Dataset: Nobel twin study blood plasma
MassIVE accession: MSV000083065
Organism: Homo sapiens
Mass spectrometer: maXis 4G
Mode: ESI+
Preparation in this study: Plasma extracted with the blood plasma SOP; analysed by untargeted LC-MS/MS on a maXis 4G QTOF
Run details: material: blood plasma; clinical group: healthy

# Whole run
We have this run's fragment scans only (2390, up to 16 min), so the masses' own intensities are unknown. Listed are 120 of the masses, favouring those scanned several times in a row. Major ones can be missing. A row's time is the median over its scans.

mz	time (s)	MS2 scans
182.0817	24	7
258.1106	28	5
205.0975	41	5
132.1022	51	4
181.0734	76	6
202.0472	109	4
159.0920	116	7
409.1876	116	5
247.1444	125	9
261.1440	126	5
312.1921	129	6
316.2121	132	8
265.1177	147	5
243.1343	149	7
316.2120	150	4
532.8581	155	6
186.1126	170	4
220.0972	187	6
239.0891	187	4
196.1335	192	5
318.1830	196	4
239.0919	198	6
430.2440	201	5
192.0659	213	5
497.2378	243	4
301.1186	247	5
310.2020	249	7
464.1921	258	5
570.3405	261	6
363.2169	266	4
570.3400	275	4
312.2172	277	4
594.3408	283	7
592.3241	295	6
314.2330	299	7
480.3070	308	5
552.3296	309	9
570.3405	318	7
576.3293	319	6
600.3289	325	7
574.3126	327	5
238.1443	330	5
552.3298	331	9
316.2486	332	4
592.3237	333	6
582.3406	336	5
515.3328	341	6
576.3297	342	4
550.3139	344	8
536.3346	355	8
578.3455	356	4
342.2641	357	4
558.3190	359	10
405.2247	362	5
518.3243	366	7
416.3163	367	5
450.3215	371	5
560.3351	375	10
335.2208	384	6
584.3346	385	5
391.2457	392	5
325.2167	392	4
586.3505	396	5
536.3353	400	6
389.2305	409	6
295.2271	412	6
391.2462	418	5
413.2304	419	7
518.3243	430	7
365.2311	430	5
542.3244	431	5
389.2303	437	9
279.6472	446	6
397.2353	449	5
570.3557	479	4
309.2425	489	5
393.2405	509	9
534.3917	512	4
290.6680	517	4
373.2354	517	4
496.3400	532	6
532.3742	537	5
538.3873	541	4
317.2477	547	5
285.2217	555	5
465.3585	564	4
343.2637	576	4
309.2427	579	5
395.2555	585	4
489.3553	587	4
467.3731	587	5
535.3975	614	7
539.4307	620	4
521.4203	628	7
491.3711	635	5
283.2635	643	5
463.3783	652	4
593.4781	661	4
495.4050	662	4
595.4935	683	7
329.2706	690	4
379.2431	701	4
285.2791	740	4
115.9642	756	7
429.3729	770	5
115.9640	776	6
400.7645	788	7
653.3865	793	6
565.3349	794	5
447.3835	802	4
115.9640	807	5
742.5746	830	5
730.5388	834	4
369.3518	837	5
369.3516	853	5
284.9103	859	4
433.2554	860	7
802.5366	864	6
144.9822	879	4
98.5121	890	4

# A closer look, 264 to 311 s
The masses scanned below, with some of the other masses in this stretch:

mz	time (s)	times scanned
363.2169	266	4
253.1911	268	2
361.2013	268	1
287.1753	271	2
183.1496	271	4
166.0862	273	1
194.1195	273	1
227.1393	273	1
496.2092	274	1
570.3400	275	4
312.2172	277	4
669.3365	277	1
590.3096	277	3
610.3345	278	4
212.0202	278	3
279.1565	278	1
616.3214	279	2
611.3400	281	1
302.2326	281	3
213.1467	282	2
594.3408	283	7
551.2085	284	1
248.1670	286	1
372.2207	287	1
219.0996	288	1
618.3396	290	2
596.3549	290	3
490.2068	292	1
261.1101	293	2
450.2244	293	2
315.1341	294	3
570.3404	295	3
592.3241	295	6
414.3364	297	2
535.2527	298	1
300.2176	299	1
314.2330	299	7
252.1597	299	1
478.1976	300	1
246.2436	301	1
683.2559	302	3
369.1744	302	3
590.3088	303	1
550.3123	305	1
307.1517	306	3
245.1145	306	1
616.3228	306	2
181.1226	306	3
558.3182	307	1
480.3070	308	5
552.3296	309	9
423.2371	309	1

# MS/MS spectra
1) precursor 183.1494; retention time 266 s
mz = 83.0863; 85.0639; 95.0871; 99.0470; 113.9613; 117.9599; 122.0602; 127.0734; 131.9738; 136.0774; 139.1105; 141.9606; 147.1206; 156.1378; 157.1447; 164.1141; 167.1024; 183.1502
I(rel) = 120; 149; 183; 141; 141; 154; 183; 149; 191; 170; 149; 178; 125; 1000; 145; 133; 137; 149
Best ion formula, uncertain: C10H19N2O+. Some main peaks are unassigned, so the spectrum may be mixed.

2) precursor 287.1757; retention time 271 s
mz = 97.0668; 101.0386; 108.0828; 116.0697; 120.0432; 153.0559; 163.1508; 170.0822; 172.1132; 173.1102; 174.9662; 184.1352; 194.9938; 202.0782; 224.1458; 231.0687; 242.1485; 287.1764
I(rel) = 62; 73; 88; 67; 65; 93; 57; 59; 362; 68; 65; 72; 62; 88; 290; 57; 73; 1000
Best ion formula, uncertain: C17H23N2O2+.

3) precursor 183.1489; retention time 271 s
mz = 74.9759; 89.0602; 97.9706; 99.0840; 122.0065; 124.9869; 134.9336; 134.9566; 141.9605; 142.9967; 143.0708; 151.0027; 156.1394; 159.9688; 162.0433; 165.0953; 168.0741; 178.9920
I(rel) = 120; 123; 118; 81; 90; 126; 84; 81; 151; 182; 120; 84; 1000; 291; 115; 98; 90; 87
The ion is C10H19N2O+. A better scan would help confirm this. Some main peaks are unassigned, so the spectrum may be mixed.

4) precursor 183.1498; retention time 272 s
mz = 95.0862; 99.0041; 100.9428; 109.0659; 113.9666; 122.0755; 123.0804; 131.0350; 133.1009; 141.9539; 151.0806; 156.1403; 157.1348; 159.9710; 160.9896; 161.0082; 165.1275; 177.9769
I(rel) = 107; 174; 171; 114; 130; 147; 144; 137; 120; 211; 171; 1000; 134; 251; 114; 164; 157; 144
The ion is C10H19N2O+. A better scan would help confirm this. Some main peaks are unassigned, so the spectrum may be mixed.

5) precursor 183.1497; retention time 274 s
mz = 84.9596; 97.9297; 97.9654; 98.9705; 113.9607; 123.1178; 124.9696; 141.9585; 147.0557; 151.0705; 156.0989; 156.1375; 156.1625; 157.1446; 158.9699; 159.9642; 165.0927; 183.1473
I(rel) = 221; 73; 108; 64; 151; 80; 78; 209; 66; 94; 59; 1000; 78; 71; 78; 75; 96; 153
Ion C10H19N2O+, likely [M+H]+ of C10H18N2O; structure open. A better scan would help confirm this.
Peaks: 123.1178 C9H15+; 156.1375 C9H18NO+; 183.1473 C10H19N2O+ precursor

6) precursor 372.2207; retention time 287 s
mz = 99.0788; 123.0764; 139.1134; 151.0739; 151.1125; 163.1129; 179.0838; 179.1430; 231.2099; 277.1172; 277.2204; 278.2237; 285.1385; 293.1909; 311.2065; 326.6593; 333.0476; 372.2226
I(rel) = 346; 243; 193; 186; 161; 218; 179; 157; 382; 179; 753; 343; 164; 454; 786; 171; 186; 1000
Unassigned.

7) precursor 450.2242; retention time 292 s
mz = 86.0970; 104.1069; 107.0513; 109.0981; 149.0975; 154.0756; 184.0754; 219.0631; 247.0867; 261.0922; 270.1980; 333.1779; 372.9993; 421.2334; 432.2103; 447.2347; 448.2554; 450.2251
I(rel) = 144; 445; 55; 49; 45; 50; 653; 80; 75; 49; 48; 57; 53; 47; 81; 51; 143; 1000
Small ions: 104.1069 C5H14NO+, 86.0970 C5H12N+. Possible markers: 104.1069 (choline).

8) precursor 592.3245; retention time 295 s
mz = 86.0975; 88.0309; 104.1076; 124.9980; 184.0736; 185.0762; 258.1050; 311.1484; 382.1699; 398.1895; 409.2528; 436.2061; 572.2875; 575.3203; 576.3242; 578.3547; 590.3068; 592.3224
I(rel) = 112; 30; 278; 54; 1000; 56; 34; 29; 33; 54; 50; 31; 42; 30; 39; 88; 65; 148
Ion C28H51NO10P+, likely [M+H]+ of C28H50NO10P; structure open.
Peaks: 104.1076 C5H14NO+; 592.3224 C28H51NO10P+ precursor

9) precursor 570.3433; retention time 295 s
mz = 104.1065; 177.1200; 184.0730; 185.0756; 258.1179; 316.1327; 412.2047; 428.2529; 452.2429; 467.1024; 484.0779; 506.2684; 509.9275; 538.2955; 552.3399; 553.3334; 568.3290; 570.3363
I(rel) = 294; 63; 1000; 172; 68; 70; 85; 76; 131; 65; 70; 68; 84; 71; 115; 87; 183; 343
Small ions: 104.1065 C5H14NO+. Possible markers: 104.1065 (choline).

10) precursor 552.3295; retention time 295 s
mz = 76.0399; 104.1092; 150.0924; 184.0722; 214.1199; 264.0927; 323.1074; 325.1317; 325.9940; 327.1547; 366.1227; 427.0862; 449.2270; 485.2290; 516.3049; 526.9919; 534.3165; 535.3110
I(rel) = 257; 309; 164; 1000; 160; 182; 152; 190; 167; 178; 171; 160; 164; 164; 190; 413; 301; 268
The ion is C26H51NO9P+. A better scan would help confirm this.

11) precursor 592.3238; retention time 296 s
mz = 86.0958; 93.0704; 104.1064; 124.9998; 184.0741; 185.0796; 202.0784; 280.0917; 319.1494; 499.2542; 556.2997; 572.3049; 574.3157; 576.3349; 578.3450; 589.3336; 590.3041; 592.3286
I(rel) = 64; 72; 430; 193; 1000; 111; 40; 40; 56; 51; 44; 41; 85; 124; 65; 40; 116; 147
Ion C28H51NO10P+, likely [M+H]+ of C28H50NO10P; structure open.
Peaks: 86.0958 C5H12N+; 93.0704 C7H9+; 104.1064 C5H14NO+; 124.9998 C2H6O4P+; 319.1494 C25H19+; 574.3157 C28H49NO9P+; 592.3286 C28H51NO10P+ precursor
Structure candidates for C28H50NO10P [M+H]+, most likely first: 2-(prostaglandin H2)-glycero-3-phosphocholine, CCCCCC(O)C=CC1C2CC(OO2)C1CC=CCCCC(=O)OC(CO)COP(=O)([O-])OCC[N+](C)(C)C, p=0.39; 2-(prostaglandin E2)-glycero-3-phosphocholine, CCCCCC(O)C=CC1C(O)CC(=O)C1CC=CCCCC(=O)OC(CO)COP(=O)([O-])OCC[N+](C)(C)C, p=0.29; other, p=0.32

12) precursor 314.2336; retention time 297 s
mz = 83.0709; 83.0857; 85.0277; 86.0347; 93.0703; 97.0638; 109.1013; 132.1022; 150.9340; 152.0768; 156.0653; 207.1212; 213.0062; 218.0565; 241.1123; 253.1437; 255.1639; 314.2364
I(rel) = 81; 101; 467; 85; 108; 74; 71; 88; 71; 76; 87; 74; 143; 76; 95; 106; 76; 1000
Small ions: 156.0653 C7H10NO3+, 132.1022 C6H14NO2+, 109.1013 C8H13+, 93.0703 C7H9+, 83.0857 C6H11+.

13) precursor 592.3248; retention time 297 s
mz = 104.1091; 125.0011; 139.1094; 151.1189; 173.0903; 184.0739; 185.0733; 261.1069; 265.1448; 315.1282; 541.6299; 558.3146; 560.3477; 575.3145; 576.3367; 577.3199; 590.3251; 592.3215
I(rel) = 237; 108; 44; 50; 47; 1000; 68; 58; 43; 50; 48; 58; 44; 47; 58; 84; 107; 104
Ion C28H51NO10P+, likely [M+H]+ of C28H50NO10P; structure open.
Structure candidates for C28H50NO10P [M+H]+, most likely first: 2-(prostaglandin H2)-glycero-3-phosphocholine, CCCCCC(O)C=CC1C2CC(OO2)C1CC=CCCCC(=O)OC(CO)COP(=O)([O-])OCC[N+](C)(C)C, p=0.39; 2-(prostaglandin E2)-glycero-3-phosphocholine, CCCCCC(O)C=CC1C(O)CC(=O)C1CC=CCCCC(=O)OC(CO)COP(=O)([O-])OCC[N+](C)(C)C, p=0.34; other, p=0.27

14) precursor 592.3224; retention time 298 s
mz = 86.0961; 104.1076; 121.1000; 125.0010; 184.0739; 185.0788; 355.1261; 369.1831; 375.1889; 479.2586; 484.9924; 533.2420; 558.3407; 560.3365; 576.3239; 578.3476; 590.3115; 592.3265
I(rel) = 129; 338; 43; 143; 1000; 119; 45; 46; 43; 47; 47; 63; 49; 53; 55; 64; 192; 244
Ion C28H51NO10P+, likely [M+H]+ of C28H50NO10P; structure open. A better scan would help confirm this.
Peaks: 86.0961 C5H12N+; 104.1076 C5H14NO+; 369.1831 C19H30O5P+; 592.3265 C28H51NO10P+ precursor
Structure candidates for C28H50NO10P [M+H]+, most likely first: 2-(prostaglandin H2)-glycero-3-phosphocholine, CCCCCC(O)C=CC1C2CC(OO2)C1CC=CCCCC(=O)OC(CO)COP(=O)([O-])OCC[N+](C)(C)C, p=0.28; 2-(prostaglandin E2)-glycero-3-phosphocholine, CCCCCC(O)C=CC1C(O)CC(=O)C1CC=CCCCC(=O)OC(CO)COP(=O)([O-])OCC[N+](C)(C)C, p=0.24; other, p=0.48

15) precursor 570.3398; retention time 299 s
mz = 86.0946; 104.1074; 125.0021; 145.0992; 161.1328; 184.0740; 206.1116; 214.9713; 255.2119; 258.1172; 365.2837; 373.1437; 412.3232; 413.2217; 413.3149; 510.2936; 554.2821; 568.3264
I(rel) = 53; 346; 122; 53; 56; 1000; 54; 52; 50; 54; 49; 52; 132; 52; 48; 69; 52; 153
Small ions: 161.1328 C12H17+, 104.1074 C5H14NO+. Possible markers: 104.1074 (choline).

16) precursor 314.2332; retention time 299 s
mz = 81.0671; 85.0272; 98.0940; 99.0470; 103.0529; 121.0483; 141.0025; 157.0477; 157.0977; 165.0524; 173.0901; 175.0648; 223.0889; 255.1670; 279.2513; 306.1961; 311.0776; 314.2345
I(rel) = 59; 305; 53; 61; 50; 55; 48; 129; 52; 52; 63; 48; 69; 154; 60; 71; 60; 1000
No confident match or formula.

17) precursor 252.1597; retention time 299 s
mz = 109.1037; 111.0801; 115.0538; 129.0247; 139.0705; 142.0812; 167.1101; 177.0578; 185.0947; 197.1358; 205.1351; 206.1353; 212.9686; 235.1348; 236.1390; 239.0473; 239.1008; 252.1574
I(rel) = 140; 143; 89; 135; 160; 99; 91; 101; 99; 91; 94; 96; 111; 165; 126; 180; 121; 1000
Unassigned.

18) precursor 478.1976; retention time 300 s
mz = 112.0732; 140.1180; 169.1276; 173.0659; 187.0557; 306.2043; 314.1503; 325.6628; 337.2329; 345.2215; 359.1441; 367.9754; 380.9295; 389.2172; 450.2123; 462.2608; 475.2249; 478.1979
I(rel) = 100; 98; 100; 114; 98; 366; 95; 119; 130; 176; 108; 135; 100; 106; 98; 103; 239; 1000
Small ions: 140.1180 C7H14N3+.

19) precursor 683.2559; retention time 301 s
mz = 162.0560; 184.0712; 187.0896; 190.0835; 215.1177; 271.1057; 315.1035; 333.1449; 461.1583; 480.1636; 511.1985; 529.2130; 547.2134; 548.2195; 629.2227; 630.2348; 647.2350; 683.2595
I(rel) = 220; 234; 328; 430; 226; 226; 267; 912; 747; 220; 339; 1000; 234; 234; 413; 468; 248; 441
Neutral losses: 2 H2O to 647.2350, 3 H2O to 629.2227.

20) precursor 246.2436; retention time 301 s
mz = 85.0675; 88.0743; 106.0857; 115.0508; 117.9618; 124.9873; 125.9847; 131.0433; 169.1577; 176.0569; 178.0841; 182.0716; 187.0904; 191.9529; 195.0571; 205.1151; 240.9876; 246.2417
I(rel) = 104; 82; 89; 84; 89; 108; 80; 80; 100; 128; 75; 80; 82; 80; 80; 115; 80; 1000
The ion is C14H32NO2+. A better scan would help confirm this.

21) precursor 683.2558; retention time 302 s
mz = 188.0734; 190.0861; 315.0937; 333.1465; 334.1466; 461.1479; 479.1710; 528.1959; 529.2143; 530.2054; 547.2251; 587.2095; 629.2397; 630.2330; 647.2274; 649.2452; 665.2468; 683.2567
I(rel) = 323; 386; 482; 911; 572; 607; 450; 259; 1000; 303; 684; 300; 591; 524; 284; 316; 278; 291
C32H34F3N8O6+ fits the precursor's mass; [M+H]+ of C32H33F3N8O6. Structure not assigned.
Peaks: 629.2397 C32H32FN7O6+•; 647.2274 C32H31F2N7O6+•; 649.2452 C32H33F2N7O6+•; 665.2468 C32H32F3N8O5+; 683.2567 C32H34F3N8O6+ precursor

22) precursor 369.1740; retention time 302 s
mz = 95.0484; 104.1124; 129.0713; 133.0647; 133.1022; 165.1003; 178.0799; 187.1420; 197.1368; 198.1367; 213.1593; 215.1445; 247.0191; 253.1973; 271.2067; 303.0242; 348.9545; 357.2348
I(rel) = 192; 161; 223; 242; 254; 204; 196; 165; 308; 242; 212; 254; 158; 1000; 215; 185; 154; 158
Best ion formula, uncertain: C19H29O5S+.

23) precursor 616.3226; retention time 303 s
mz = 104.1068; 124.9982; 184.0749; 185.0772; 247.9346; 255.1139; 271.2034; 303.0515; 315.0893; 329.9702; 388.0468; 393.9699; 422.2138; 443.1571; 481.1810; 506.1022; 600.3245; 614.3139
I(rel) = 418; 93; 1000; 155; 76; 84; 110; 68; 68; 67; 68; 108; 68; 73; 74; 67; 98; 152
Best ion formula, uncertain: C28H52NNaO10P+. Another ion of the same compound would help confirm this.
Peaks: 104.1068 C5H14NO+; 271.2034 C17H28NaO+

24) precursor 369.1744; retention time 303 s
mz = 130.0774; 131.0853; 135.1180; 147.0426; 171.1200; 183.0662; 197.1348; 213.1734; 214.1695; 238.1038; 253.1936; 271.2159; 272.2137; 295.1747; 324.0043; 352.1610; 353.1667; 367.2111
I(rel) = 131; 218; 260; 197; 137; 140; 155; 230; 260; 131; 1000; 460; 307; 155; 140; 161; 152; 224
The ion is C19H29O5S+. A better scan would help confirm this. Some main peaks are unassigned, so the spectrum may be mixed.

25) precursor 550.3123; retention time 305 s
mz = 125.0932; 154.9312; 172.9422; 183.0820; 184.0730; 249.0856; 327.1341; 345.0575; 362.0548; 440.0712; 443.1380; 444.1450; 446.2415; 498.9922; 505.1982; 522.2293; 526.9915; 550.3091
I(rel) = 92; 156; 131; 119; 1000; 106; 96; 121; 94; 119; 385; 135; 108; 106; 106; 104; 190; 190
Best ion formula, uncertain: C26H49NO9P+. A better scan would help confirm this. Some main peaks are unassigned, so the spectrum may be mixed.

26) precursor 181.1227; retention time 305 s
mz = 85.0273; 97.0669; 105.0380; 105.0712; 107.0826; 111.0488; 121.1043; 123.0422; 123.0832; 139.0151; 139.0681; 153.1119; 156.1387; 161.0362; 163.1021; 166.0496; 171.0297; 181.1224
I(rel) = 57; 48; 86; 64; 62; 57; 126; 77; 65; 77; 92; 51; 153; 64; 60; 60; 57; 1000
Best ion formula, uncertain: C11H17O2+.

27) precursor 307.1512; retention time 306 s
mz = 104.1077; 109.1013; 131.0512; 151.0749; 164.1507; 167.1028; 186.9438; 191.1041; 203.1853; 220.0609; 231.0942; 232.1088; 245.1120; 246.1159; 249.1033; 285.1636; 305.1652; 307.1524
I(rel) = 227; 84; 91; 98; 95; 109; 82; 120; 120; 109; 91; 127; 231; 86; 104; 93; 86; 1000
Small ions: 109.1013 C8H13+.

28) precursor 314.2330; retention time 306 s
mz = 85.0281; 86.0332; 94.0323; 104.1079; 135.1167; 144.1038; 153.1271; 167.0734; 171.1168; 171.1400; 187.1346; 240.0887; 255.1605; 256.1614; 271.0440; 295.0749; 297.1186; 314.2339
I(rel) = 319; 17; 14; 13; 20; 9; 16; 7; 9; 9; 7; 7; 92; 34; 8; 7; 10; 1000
The ion is C17H32NO4+. A better scan would help confirm this.
Peaks: 85.0281 C4H5O2+; 135.1167 C10H15+; 153.1271 C10H17O+; 314.2339 C17H32NO4+ precursor

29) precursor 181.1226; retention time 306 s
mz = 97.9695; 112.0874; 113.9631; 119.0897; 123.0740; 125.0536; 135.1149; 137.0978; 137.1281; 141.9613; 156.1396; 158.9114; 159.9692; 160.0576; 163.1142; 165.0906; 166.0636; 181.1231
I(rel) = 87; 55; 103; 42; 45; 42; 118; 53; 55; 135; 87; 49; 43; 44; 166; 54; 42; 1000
Ion C11H17O2+, likely [M+H]+ of C11H16O2; structure open.

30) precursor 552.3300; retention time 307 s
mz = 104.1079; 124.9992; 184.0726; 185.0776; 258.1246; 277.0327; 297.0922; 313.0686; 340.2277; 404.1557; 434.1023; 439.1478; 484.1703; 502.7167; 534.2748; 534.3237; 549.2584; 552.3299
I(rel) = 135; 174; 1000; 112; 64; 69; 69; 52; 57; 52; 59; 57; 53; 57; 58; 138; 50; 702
Best ion formula, uncertain: C26H51NO9P+.
Peaks: 104.1079 C5H14NO+; 124.9992 C2H6O4P+; 258.1246 C12H21NO3P+; 313.0686 C10H18O9P+; 552.3299 C26H51NO9P+ precursor

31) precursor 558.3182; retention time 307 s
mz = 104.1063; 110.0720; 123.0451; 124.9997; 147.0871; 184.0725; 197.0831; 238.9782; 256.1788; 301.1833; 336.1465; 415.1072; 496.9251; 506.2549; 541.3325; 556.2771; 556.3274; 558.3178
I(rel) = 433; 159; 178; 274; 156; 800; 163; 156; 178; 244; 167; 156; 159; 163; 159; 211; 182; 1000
Best ion formula, uncertain: C28H49NO8P+. A better scan would help confirm this.

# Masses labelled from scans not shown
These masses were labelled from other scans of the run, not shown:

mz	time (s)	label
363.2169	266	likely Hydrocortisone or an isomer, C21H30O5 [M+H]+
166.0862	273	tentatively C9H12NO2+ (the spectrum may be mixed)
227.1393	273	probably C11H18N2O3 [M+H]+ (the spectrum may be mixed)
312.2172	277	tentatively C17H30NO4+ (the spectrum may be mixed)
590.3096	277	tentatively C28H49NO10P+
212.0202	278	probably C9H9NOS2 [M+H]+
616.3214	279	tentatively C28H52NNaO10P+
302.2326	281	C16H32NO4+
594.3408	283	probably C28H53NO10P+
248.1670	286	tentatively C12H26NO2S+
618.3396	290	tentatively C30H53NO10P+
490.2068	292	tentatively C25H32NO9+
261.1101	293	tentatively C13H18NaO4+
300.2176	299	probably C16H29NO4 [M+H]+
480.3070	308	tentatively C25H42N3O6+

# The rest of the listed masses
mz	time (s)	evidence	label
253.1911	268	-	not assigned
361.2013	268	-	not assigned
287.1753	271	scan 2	tentatively C17H23N2O2+
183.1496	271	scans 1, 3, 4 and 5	probably C10H18N2O [M+H]+
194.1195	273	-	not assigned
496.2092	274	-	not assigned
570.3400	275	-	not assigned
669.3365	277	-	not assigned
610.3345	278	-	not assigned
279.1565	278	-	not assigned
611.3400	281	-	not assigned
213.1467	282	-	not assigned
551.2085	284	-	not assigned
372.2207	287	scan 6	not assigned
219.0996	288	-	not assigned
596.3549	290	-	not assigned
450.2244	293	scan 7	not assigned
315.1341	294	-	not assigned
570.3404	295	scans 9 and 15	not assigned
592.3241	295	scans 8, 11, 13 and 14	probably C28H50NO10P [M+H]+
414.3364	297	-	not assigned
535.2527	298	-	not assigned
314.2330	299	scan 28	probably C17H32NO4+
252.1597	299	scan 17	not assigned
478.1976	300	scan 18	not assigned
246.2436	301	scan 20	probably C14H32NO2+
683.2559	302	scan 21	probably C32H33F3N8O6 [M+H]+
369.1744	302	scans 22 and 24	tentatively C19H29O5S+
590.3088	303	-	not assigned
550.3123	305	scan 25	tentatively C26H49NO9P+ (the spectrum may be mixed)
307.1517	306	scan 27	not assigned
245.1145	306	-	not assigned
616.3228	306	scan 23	tentatively C28H52NNaO10P+
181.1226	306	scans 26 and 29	probably C11H16O2 [M+H]+
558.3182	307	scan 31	tentatively C28H49NO8P+
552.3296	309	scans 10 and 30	probably C26H51NO9P+
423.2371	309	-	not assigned